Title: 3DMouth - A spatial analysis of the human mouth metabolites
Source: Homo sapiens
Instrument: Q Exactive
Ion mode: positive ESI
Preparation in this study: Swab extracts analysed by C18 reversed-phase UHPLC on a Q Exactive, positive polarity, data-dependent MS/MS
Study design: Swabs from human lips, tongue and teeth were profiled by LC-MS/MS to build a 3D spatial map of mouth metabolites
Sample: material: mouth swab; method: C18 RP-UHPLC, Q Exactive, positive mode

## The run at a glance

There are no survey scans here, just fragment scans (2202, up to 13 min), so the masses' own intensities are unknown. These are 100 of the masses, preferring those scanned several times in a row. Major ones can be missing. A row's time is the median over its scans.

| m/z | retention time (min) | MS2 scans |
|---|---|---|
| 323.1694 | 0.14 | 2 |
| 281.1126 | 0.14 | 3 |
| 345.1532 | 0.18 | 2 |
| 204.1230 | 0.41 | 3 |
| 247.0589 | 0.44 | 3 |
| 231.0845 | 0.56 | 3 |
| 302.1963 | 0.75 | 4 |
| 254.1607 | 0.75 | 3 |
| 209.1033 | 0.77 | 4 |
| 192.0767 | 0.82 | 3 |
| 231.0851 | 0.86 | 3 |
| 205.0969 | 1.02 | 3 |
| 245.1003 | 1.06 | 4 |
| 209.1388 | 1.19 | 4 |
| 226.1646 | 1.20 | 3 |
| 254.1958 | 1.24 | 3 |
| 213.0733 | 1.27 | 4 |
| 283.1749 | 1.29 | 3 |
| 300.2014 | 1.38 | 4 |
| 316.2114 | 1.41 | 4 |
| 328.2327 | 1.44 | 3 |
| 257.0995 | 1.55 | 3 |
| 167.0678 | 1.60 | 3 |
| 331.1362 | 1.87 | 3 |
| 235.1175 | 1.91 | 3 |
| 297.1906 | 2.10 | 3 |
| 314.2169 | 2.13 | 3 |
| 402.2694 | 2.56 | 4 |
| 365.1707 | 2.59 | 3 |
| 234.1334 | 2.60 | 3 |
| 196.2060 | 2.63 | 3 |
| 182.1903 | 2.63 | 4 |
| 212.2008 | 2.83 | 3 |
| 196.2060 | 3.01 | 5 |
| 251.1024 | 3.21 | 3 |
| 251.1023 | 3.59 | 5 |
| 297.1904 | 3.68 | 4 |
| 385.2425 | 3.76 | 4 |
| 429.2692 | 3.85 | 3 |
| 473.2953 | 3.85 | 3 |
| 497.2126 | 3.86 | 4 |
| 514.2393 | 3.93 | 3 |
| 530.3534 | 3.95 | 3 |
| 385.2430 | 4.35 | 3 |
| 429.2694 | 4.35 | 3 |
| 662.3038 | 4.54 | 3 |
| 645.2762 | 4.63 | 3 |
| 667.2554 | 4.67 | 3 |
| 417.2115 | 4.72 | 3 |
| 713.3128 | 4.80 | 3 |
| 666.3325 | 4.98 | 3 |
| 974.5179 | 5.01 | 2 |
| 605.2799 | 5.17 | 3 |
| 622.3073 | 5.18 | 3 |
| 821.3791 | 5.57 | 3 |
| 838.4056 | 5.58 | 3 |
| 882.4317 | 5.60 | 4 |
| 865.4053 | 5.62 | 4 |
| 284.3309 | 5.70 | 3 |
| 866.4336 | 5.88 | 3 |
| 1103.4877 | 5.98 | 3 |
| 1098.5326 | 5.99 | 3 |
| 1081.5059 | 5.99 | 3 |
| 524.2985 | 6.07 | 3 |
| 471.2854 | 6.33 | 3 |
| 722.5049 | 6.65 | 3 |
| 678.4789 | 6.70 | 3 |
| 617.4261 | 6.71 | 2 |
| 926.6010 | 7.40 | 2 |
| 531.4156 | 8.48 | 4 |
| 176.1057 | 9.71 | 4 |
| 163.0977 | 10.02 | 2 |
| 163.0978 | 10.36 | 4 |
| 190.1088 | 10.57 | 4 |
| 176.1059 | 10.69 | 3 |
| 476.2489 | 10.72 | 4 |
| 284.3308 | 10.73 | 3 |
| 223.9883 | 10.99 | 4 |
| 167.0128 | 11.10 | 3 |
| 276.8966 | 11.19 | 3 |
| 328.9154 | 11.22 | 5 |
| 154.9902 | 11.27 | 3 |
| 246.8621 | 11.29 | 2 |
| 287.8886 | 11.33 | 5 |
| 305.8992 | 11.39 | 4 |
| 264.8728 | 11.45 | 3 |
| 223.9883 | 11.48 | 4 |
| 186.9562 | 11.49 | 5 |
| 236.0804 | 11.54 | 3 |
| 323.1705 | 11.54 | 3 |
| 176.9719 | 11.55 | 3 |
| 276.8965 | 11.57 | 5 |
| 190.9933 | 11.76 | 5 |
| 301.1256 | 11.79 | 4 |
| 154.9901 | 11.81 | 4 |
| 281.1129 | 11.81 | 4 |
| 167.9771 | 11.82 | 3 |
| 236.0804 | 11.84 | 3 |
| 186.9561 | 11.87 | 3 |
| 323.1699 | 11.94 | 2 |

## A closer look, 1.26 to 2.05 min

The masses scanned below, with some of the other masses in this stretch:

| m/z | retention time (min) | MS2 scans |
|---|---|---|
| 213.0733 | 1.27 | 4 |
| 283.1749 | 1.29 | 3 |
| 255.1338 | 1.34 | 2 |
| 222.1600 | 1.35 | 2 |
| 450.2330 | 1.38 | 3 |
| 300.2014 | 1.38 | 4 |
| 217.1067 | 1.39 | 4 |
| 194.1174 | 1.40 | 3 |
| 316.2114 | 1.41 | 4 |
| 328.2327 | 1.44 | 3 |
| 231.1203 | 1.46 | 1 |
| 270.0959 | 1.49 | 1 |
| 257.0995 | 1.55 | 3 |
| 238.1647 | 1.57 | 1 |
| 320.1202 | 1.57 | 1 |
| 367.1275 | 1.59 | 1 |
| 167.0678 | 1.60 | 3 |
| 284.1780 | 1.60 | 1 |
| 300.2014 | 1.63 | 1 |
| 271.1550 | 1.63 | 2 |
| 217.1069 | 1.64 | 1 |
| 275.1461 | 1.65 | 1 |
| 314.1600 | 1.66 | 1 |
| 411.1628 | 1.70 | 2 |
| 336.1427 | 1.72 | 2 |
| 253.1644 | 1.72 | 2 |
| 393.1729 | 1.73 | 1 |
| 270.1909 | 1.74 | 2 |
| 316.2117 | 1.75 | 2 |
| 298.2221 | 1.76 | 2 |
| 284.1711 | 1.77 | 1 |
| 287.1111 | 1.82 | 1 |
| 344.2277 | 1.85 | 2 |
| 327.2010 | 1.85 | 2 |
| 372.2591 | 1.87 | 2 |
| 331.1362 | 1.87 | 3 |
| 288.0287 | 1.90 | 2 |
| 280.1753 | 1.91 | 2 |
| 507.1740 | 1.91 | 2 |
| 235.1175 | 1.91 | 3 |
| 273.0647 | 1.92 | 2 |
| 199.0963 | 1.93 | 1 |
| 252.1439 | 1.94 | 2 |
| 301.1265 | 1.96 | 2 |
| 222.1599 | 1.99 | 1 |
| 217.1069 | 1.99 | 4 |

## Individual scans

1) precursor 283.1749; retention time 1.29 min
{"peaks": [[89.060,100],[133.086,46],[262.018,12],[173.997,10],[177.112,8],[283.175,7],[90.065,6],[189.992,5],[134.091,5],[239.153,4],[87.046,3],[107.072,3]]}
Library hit: Hexaethylene glycol; C12H26O7; [M+H]+; OCCOCCOCCOCCOCCOCCO. Class: Organooxygen compounds.
Peak formulas, by exact mass: m/z 89.060 C4H9O2+ (piece *CCOCCO); m/z 177.112 C8H17O4+ (piece *CCOCCOCCOCCO); m/z 283.175 precursor

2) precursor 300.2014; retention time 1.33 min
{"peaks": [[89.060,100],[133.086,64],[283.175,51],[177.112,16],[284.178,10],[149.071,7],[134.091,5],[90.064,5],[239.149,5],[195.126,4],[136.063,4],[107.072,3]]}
Appears at about the same time as scan 1, and the two masses fit one molecule, C12H26O7, as [M+H]+ there and [M+NH4]+ here. C12H26O7, seen as [M+NH4]+; assigned to Hexaethylene glycol, OCCOCCOCCOCCOCCOCCO. (p = 0.93). Likely class: Organooxygen compounds.
Peak formulas, by exact mass: m/z 89.060 C4H9O2+ (piece *CCOCCO); m/z 239.149 C10H23O6+ (piece *OCCOCCOCCOCCOCCO); m/z 283.175 C12H27O7+ (NH3 lost)
Candidates for C12H26O7 [M+NH4]+, with the chance of each: 0.93 Hexaethylene glycol, OCCOCCOCCOCCOCCOCCO; 0.07 something else

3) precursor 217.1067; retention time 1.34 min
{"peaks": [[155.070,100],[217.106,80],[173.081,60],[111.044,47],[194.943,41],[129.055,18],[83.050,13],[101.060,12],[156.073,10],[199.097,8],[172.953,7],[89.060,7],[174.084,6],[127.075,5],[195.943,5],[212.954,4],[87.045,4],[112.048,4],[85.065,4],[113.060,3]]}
Ion formula C10H17O5+; adduct and structure open. (p = 0.99).
Peak formulas, by exact mass: m/z 83.050 C5H7O+ (C5H10O4 lost); m/z 87.045 C4H7O2+ (C6H10O3 lost); m/z 89.060 C4H9O2+ (C6H8O3 lost); m/z 101.060 C5H9O2+ (C5H8O3 lost); m/z 111.044 C6H7O2+ (C4H10O3 lost); m/z 127.075 C7H11O2+ (C3H6O3 lost); m/z 129.055 C6H9O3+ (C4H8O2 lost); m/z 173.081 C8H13O4+ (C2H4O lost); m/z 199.097 C10H15O4+ (H2O lost); m/z 217.106 precursor

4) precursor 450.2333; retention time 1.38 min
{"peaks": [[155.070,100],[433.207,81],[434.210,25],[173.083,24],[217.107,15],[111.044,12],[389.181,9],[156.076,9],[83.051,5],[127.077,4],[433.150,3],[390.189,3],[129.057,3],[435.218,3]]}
Ion formula C20H36NO10+; adduct and structure open. (p = 0.99). Likely class: Carboxylic acids and derivatives.
Peak formulas, by exact mass: m/z 111.044 C6H7O2+; m/z 173.083 C11H11NO+•; m/z 217.107 C10H17O5+; m/z 389.181 C18H29O9+ (C2H7NO lost); m/z 433.207 C20H33O10+ (NH3 lost)

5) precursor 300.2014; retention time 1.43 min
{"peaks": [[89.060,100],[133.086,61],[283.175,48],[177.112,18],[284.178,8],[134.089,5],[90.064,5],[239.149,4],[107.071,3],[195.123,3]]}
Elutes with scan 1, and the two masses fit one molecule, C12H26O7, as [M+H]+ there and [M+NH4]+ here. C12H26O7, seen as [M+NH4]+; assigned to Hexaethylene glycol, OCCOCCOCCOCCOCCOCCO. (p = 0.94). Likely class: Organooxygen compounds.
Peak formulas, by exact mass: m/z 89.060 C4H9O2+ (piece *CCOCCO); m/z 283.175 C12H27O7+ (NH3 lost)
Candidates for C12H26O7 [M+NH4]+, with the chance of each: 0.94 Hexaethylene glycol, OCCOCCOCCOCCOCCOCCO; 0.06 something else

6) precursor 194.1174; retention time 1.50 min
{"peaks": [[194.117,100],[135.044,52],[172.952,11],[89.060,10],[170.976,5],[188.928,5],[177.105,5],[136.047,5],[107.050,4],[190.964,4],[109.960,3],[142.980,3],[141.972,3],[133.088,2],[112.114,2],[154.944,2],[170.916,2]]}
Ion formula C11H16NO2+; adduct and structure open. (p = 0.99).
Peak formulas, by exact mass: m/z 107.050 C7H7O+ (C4H9NO lost); m/z 135.044 C8H7O2+ (C3H9N lost); m/z 194.117 precursor

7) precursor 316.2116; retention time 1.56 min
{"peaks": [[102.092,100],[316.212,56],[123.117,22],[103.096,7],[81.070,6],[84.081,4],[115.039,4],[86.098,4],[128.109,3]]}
Likely formula C16H29NO5 ([M+H]+, ion C16H30NO5+). (p = 0.91). Likely class: Fatty Acyls.
Peak formulas, by exact mass: m/z 81.070 C6H9+; m/z 84.081 C5H10N+; m/z 102.092 C5H12NO+; m/z 115.039 C5H7O3+; m/z 123.117 C9H15+ (C7H15NO5 lost); m/z 316.212 precursor
Candidates for C16H29NO5 [M+H]+, with the chance of each: 0.11 COC(=O)CCC(=O)OCCN1C(C)(C)CC(O)CC1(C)C; 0.03 CC1(C)CC(OC(=O)CCCC(=O)O)CC(C)(C)N1CCO (in silico); 0.03 COC(=O)CCC(=O)OC1CC(C)(C)N(CCO)C(C)(C)C1 (in silico); 0.83 something else

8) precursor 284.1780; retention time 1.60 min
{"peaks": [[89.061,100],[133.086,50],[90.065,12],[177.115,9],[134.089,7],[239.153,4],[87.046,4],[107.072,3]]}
Ion formula C12H27O7+; adduct and structure open. The selected precursor is its M+1 isotope peak.

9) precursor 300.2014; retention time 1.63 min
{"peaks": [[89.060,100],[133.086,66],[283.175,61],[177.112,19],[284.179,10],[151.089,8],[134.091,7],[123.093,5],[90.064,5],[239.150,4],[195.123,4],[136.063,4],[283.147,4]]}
C12H26O7, seen as [M+NH4]+; assigned to Hexaethylene glycol, OCCOCCOCCOCCOCCOCCO. (p = 0.93). Likely class: Organooxygen compounds.
Peak formulas, by exact mass: m/z 89.060 C4H9O2+ (piece *CCOCCO); m/z 195.123 C8H19O5+ (piece *OCCOCCOCCOCCO); m/z 239.150 C10H23O6+ (piece *OCCOCCOCCOCCOCCO); m/z 283.175 C12H27O7+ (NH3 lost)
Candidates for C12H26O7 [M+NH4]+, with the chance of each: 0.93 Hexaethylene glycol, OCCOCCOCCOCCOCCOCCO; 0.07 something else

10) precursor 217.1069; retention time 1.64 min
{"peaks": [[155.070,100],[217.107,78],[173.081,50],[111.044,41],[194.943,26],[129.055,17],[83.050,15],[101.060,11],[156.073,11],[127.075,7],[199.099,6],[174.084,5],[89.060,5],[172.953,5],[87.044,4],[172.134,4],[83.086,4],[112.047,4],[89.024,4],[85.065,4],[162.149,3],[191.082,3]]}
Ion formula C10H17O5+; adduct and structure open. (p = 0.99).
Peak formulas, by exact mass: m/z 83.050 C5H7O+ (C5H10O4 lost); m/z 87.044 C4H7O2+ (C6H10O3 lost); m/z 89.060 C4H9O2+ (C6H8O3 lost); m/z 101.060 C5H9O2+ (C5H8O3 lost); m/z 111.044 C6H7O2+ (C4H10O3 lost); m/z 127.075 C7H11O2+ (C3H6O3 lost); m/z 129.055 C6H9O3+ (C4H8O2 lost); m/z 173.081 C8H13O4+ (C2H4O lost); m/z 217.107 precursor

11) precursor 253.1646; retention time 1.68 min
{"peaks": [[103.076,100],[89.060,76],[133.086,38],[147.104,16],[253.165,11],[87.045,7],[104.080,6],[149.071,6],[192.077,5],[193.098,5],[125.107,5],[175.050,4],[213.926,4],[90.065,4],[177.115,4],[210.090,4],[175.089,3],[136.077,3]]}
Likely formula C11H24O6 ([M+H]+, ion C11H25O6+). (p = 1.00).
Peak formulas, by exact mass: m/z 87.045 C4H7O2+; m/z 89.060 C4H9O2+ (C7H16O4 lost); m/z 103.076 C5H11O2+ (C6H14O4 lost); m/z 253.165 precursor
Candidates for C11H24O6 [M+H]+, with the chance of each: 0.19 2,5,8,11,14-Pentaoxahexadecan-16-ol, COCCOCCOCCOCCOCCO; 0.81 something else

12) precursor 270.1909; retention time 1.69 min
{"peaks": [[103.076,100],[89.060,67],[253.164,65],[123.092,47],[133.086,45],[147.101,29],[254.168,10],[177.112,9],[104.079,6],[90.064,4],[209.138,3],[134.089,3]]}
Appears at about the same time as scan 11, and the two masses fit one molecule, C11H24O6, as [M+H]+ there and [M+NH4]+ here. C11H24O6, seen as [M+NH4]+; assigned to 2,5,8,11,14-Pentaoxahexadecan-16-ol, COCCOCCOCCOCCOCCO. (p = 0.91).
Peak formulas, by exact mass: m/z 89.060 C4H9O2+; m/z 103.076 C5H11O2+ (piece *CCOCCOC); m/z 147.101 C7H15O3+ (piece *CCOCCOCCOC); m/z 177.112 C8H17O4+; m/z 253.164 C11H25O6+ (NH3 lost)
Candidates for C11H24O6 [M+NH4]+, with the chance of each: 0.91 2,5,8,11,14-Pentaoxahexadecan-16-ol, COCCOCCOCCOCCOCCO; 0.09 something else

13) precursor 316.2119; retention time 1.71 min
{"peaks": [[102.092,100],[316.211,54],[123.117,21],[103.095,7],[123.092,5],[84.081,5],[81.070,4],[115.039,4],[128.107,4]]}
Likely formula C16H29NO5 ([M+H]+, ion C16H30NO5+). (p = 0.92). Likely class: Fatty Acyls.
Peak formulas, by exact mass: m/z 81.070 C6H9+; m/z 84.081 C5H10N+; m/z 102.092 C5H12NO+; m/z 115.039 C5H7O3+; m/z 123.117 C9H15+ (C7H15NO5 lost); m/z 128.107 C7H14NO+ (C9H16O4 lost); m/z 316.211 precursor
Candidates for C16H29NO5 [M+H]+, with the chance of each: 0.11 COC(=O)CCC(=O)OCCN1C(C)(C)CC(O)CC1(C)C; 0.03 CC1(C)CC(OC(=O)CCCC(=O)O)CC(C)(C)N1CCO (in silico); 0.03 COC(=O)CCC(=O)OC1CC(C)(C)N(CCO)C(C)(C)C1 (in silico); 0.83 something else

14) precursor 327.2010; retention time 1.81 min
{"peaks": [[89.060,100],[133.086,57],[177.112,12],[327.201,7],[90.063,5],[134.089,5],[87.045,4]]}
Ion formula C14H31O8+; adduct and structure open. (p = 1.00). Likely class: Organooxygen compounds.
Peak formulas, by exact mass: m/z 89.060 C4H9O2+; m/z 177.112 C8H17O4+ (C6H14O4 lost); m/z 327.201 precursor

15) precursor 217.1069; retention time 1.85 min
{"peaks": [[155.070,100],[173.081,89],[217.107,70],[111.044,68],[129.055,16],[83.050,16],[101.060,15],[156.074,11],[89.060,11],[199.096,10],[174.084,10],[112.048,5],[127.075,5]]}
Ion formula C10H17O5+; adduct and structure open. (p = 0.99).
Peak formulas, by exact mass: m/z 83.050 C5H7O+ (C5H10O4 lost); m/z 89.060 C4H9O2+ (C6H8O3 lost); m/z 101.060 C5H9O2+ (C5H8O3 lost); m/z 111.044 C6H7O2+ (C4H10O3 lost); m/z 127.075 C7H11O2+ (C3H6O3 lost); m/z 129.055 C6H9O3+ (C4H8O2 lost); m/z 173.081 C8H13O4+ (C2H4O lost); m/z 199.096 C10H15O4+ (H2O lost); m/z 217.107 precursor

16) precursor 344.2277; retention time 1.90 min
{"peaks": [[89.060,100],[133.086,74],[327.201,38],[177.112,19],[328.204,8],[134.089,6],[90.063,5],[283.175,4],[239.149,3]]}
C14H30O8, seen as [M+NH4]+; assigned to heptaethylene glycol, OCCOCCOCCOCCOCCOCCOCCO. (p = 0.96). Likely class: Organooxygen compounds.
Peak formulas, by exact mass: m/z 89.060 C4H9O2+ (piece *CCOCCO); m/z 177.112 C8H17O4+ (piece *CCOCCOCCOCCO); m/z 327.201 C14H31O8+ (NH3 lost)
Candidates for C14H30O8 [M+NH4]+, with the chance of each: 0.96 heptaethylene glycol, OCCOCCOCCOCCOCCOCCOCCO; 0.04 something else

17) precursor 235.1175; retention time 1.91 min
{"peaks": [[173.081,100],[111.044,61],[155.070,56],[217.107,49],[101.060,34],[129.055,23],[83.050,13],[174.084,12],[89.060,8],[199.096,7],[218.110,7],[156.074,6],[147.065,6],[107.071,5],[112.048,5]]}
Likely formula C10H18O6 ([M+H]+, ion C10H19O6+). (p = 1.00). Likely class: Hydroxy acids and derivatives.
Peak formulas, by exact mass: m/z 83.050 C5H7O+ (C5H12O5 lost); m/z 89.060 C4H9O2+ (C6H10O4 lost); m/z 101.060 C5H9O2+ (C5H10O4 lost); m/z 107.071 C4H11O3+ (C6H8O3 lost); m/z 111.044 C6H7O2+; m/z 129.055 C6H9O3+ (C4H10O3 lost); m/z 147.065 C6H11O4+ (C4H8O2 lost); m/z 173.081 C8H13O4+ (C2H6O2 lost); m/z 199.096 C10H15O4+ (2 H2O lost); m/z 217.107 C10H17O5+ (H2O lost)
Candidates for C10H18O6 [M+H]+, with the chance of each: 0.52 6-[2-(2-hydroxyethoxy)ethoxy]-6-oxohexanoic acid, O=C(O)CCCCC(=O)OCCOCCO; 0.18 bis(2-hydroxyethyl) hexanedioate, O=C(CCCCC(=O)OCCO)OCCO; 0.30 something else

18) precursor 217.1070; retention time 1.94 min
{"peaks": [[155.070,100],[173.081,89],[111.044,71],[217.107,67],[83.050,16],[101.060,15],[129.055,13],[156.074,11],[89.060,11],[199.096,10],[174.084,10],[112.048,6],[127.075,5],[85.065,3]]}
Ion formula C10H17O5+; adduct and structure open. (p = 0.99).
Peak formulas, by exact mass: m/z 83.050 C5H7O+ (C5H10O4 lost); m/z 89.060 C4H9O2+ (C6H8O3 lost); m/z 101.060 C5H9O2+ (C5H8O3 lost); m/z 111.044 C6H7O2+ (C4H10O3 lost); m/z 127.075 C7H11O2+ (C3H6O3 lost); m/z 129.055 C6H9O3+ (C4H8O2 lost); m/z 173.081 C8H13O4+ (C2H4O lost); m/z 199.096 C10H15O4+ (H2O lost); m/z 217.107 precursor

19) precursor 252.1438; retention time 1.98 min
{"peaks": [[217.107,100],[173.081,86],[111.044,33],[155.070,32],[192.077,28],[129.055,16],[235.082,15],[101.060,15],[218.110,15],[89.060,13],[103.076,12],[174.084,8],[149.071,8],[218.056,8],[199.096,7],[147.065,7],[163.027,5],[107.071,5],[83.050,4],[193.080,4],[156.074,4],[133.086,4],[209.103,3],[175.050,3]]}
Comes out with scan 17, and together they fit one molecule, C10H18O6, as [M+H]+ there and [M+NH4]+ here. [M+NH4]+ of C10H18O6; a weak lead is 6-[2-(2-hydroxyethoxy)ethoxy]-6-oxohexanoic acid, O=C(O)CCCCC(=O)OCCOCCO or something close to it. (p = 0.52).
Peak formulas, by exact mass: m/z 83.050 C5H7O+; m/z 89.060 C4H9O2+ (C6H13NO4 lost); m/z 101.060 C5H9O2+ (C5H13NO4 lost); m/z 103.076 C5H11O2+ (C5H11NO4 lost); m/z 107.071 C4H11O3+ (C6H11NO3 lost); m/z 111.044 C6H7O2+; m/z 129.055 C6H9O3+; m/z 147.065 C6H11O4+ (C4H11NO2 lost); m/z 173.081 C8H13O4+; m/z 199.096 C10H15O4+ (2 H2O + NH3 lost); m/z 217.107 C10H17O5+ (H2O + NH3 lost)
Candidates for C10H18O6 [M+NH4]+, with the chance of each: 0.41 6-[2-(2-hydroxyethoxy)ethoxy]-6-oxohexanoic acid, O=C(O)CCCCC(=O)OCCOCCO; 0.22 bis(2-hydroxyethyl) hexanedioate, O=C(CCCCC(=O)OCCO)OCCO; 0.04 bis(2-hydroxyethyl) 3-methylpentanedioate, CC(CC(=O)OCCO)CC(=O)OCCO; 0.33 something else

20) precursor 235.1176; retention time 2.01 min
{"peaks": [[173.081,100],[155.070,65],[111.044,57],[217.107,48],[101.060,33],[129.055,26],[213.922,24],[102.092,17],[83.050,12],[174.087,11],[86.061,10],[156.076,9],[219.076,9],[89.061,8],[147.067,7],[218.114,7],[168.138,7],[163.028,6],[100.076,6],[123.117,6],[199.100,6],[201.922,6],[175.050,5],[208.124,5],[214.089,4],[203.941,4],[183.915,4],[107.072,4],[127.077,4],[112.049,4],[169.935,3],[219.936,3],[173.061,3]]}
Comes out with scan 19, and together they fit one molecule, C10H18O6, as [M+NH4]+ there and [M+H]+ here. That would make the ion C10H19O6+.
Peak formulas, by exact mass: m/z 83.050 C5H7O+ (C5H12O5 lost); m/z 101.060 C5H9O2+ (C5H10O4 lost); m/z 111.044 C6H7O2+; m/z 123.117 C9H15+ (CH4O6 lost); m/z 129.055 C6H9O3+ (C4H10O3 lost); m/z 173.081 C8H13O4+ (C2H6O2 lost); m/z 217.107 C10H17O5+ (H2O lost)
Candidates for C10H18O6 [M+H]+, with the chance of each: 0.10 6-[2-(2-hydroxyethoxy)ethoxy]-6-oxohexanoic acid, O=C(O)CCCCC(=O)OCCOCCO; 0.06 bis(2-hydroxyethyl) hexanedioate, O=C(CCCCC(=O)OCCO)OCCO; 0.84 something else

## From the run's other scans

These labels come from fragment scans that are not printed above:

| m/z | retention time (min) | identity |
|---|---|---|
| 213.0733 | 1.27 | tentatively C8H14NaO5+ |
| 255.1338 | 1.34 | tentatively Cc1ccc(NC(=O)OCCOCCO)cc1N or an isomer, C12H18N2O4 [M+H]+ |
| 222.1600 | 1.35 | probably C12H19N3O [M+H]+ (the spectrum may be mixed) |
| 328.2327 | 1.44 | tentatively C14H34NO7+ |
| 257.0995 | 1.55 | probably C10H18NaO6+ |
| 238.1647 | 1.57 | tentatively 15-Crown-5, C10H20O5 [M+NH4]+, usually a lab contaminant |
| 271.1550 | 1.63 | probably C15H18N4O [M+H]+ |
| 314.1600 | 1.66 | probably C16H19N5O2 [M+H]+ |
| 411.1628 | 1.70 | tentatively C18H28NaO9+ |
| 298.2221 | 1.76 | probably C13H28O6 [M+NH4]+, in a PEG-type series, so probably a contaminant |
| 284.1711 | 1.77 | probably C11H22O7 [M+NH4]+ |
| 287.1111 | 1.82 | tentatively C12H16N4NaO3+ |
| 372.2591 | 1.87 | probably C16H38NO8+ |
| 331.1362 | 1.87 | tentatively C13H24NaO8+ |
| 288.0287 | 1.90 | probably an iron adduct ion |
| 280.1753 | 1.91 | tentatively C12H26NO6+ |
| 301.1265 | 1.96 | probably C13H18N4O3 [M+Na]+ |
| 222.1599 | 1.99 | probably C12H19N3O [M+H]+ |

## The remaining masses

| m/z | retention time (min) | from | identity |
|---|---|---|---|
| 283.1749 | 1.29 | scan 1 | putatively Hexaethylene glycol, C12H26O7 [M+H]+, usually a lab contaminant |
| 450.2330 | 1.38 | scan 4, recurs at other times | C20H36NO10+ (perhaps background, or a peak's tail) |
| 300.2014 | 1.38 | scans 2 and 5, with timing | probably [M+NH4]+ of the molecule that gives 283.1749 (putatively Hexaethylene glycol), usually a lab contaminant |
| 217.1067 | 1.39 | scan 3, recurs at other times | C10H17O5+ (perhaps background, or a peak's tail) |
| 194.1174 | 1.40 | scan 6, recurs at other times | C11H16NO2+ (perhaps background, or a peak's tail) |
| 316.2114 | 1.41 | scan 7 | probably C16H29NO5 [M+H]+ |
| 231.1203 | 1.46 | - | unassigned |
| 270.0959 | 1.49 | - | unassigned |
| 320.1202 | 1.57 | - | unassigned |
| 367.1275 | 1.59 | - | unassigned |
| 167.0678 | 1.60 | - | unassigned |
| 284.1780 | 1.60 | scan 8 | perhaps an isotope peak of C12H27O7+ |
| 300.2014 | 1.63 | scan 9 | Hexaethylene glycol, C12H26O7 [M+NH4]+, usually a lab contaminant |
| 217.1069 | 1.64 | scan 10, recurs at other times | C10H17O5+ (perhaps background, or a peak's tail) |
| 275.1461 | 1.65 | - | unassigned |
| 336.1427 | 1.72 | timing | probably [M+Na]+ of the molecule that gives 314.1600 (C16H19N5O2) |
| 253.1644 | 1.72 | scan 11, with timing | probably [M+H]+ of the molecule that gives 270.1909 (2,5,8,11,14-Pentaoxahexadecan-16-ol), usually a lab contaminant |
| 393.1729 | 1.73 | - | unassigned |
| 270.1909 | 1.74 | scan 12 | 2,5,8,11,14-Pentaoxahexadecan-16-ol, C11H24O6 [M+NH4]+, usually a lab contaminant |
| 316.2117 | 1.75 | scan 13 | probably C16H29NO5 [M+H]+ |
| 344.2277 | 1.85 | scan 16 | heptaethylene glycol, C14H30O8 [M+NH4]+, usually a lab contaminant |
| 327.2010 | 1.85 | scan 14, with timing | probably [M+H]+ of the molecule that gives 344.2277 (heptaethylene glycol), usually a lab contaminant |
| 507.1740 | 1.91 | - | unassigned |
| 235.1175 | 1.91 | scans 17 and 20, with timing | probably [M+H]+ of the molecule that gives 252.1439 (C10H18O6), usually a lab contaminant |
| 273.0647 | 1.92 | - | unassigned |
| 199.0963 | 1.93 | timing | probably [M+H-2H2O]+ of the molecule that gives 252.1439 (C10H18O6), usually a lab contaminant |
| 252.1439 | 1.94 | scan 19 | tentatively 6-[2-(2-hydroxyethoxy)ethoxy]-6-oxohexanoic acid or an isomer, C10H18O6 [M+NH4]+, usually a lab contaminant |
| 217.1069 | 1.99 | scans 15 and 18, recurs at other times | C10H17O5+ (perhaps background, or a peak's tail) |

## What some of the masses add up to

- At 1.29 min, 2 masses probably come from one molecule, putatively Hexaethylene glycol (C12H26O7), usually a lab contaminant: 283.1749 [M+H]+ and 300.2014 [M+NH4]+.
- At 1.66 min, 2 masses probably come from one molecule, C16H19N5O2: 314.1600 [M+H]+ and 336.1427 [M+Na]+.
- At 1.74 min, 2 masses probably come from one molecule, 2,5,8,11,14-Pentaoxahexadecan-16-ol (C11H24O6), usually a lab contaminant: 270.1909 [M+NH4]+ and 253.1644 [M+H]+.
- At 1.85 min, 2 masses probably come from one molecule, heptaethylene glycol (C14H30O8), usually a lab contaminant: 344.2277 [M+NH4]+ and 327.2010 [M+H]+.
- At 1.94 min, 3 masses probably come from one molecule, tentatively 6-[2-(2-hydroxyethoxy)ethoxy]-6-oxohexanoic acid or an isomer (C10H18O6), usually a lab contaminant: 252.1439 [M+NH4]+, 235.1175 [M+H]+ and 199.0963 [M+H-2H2O]+.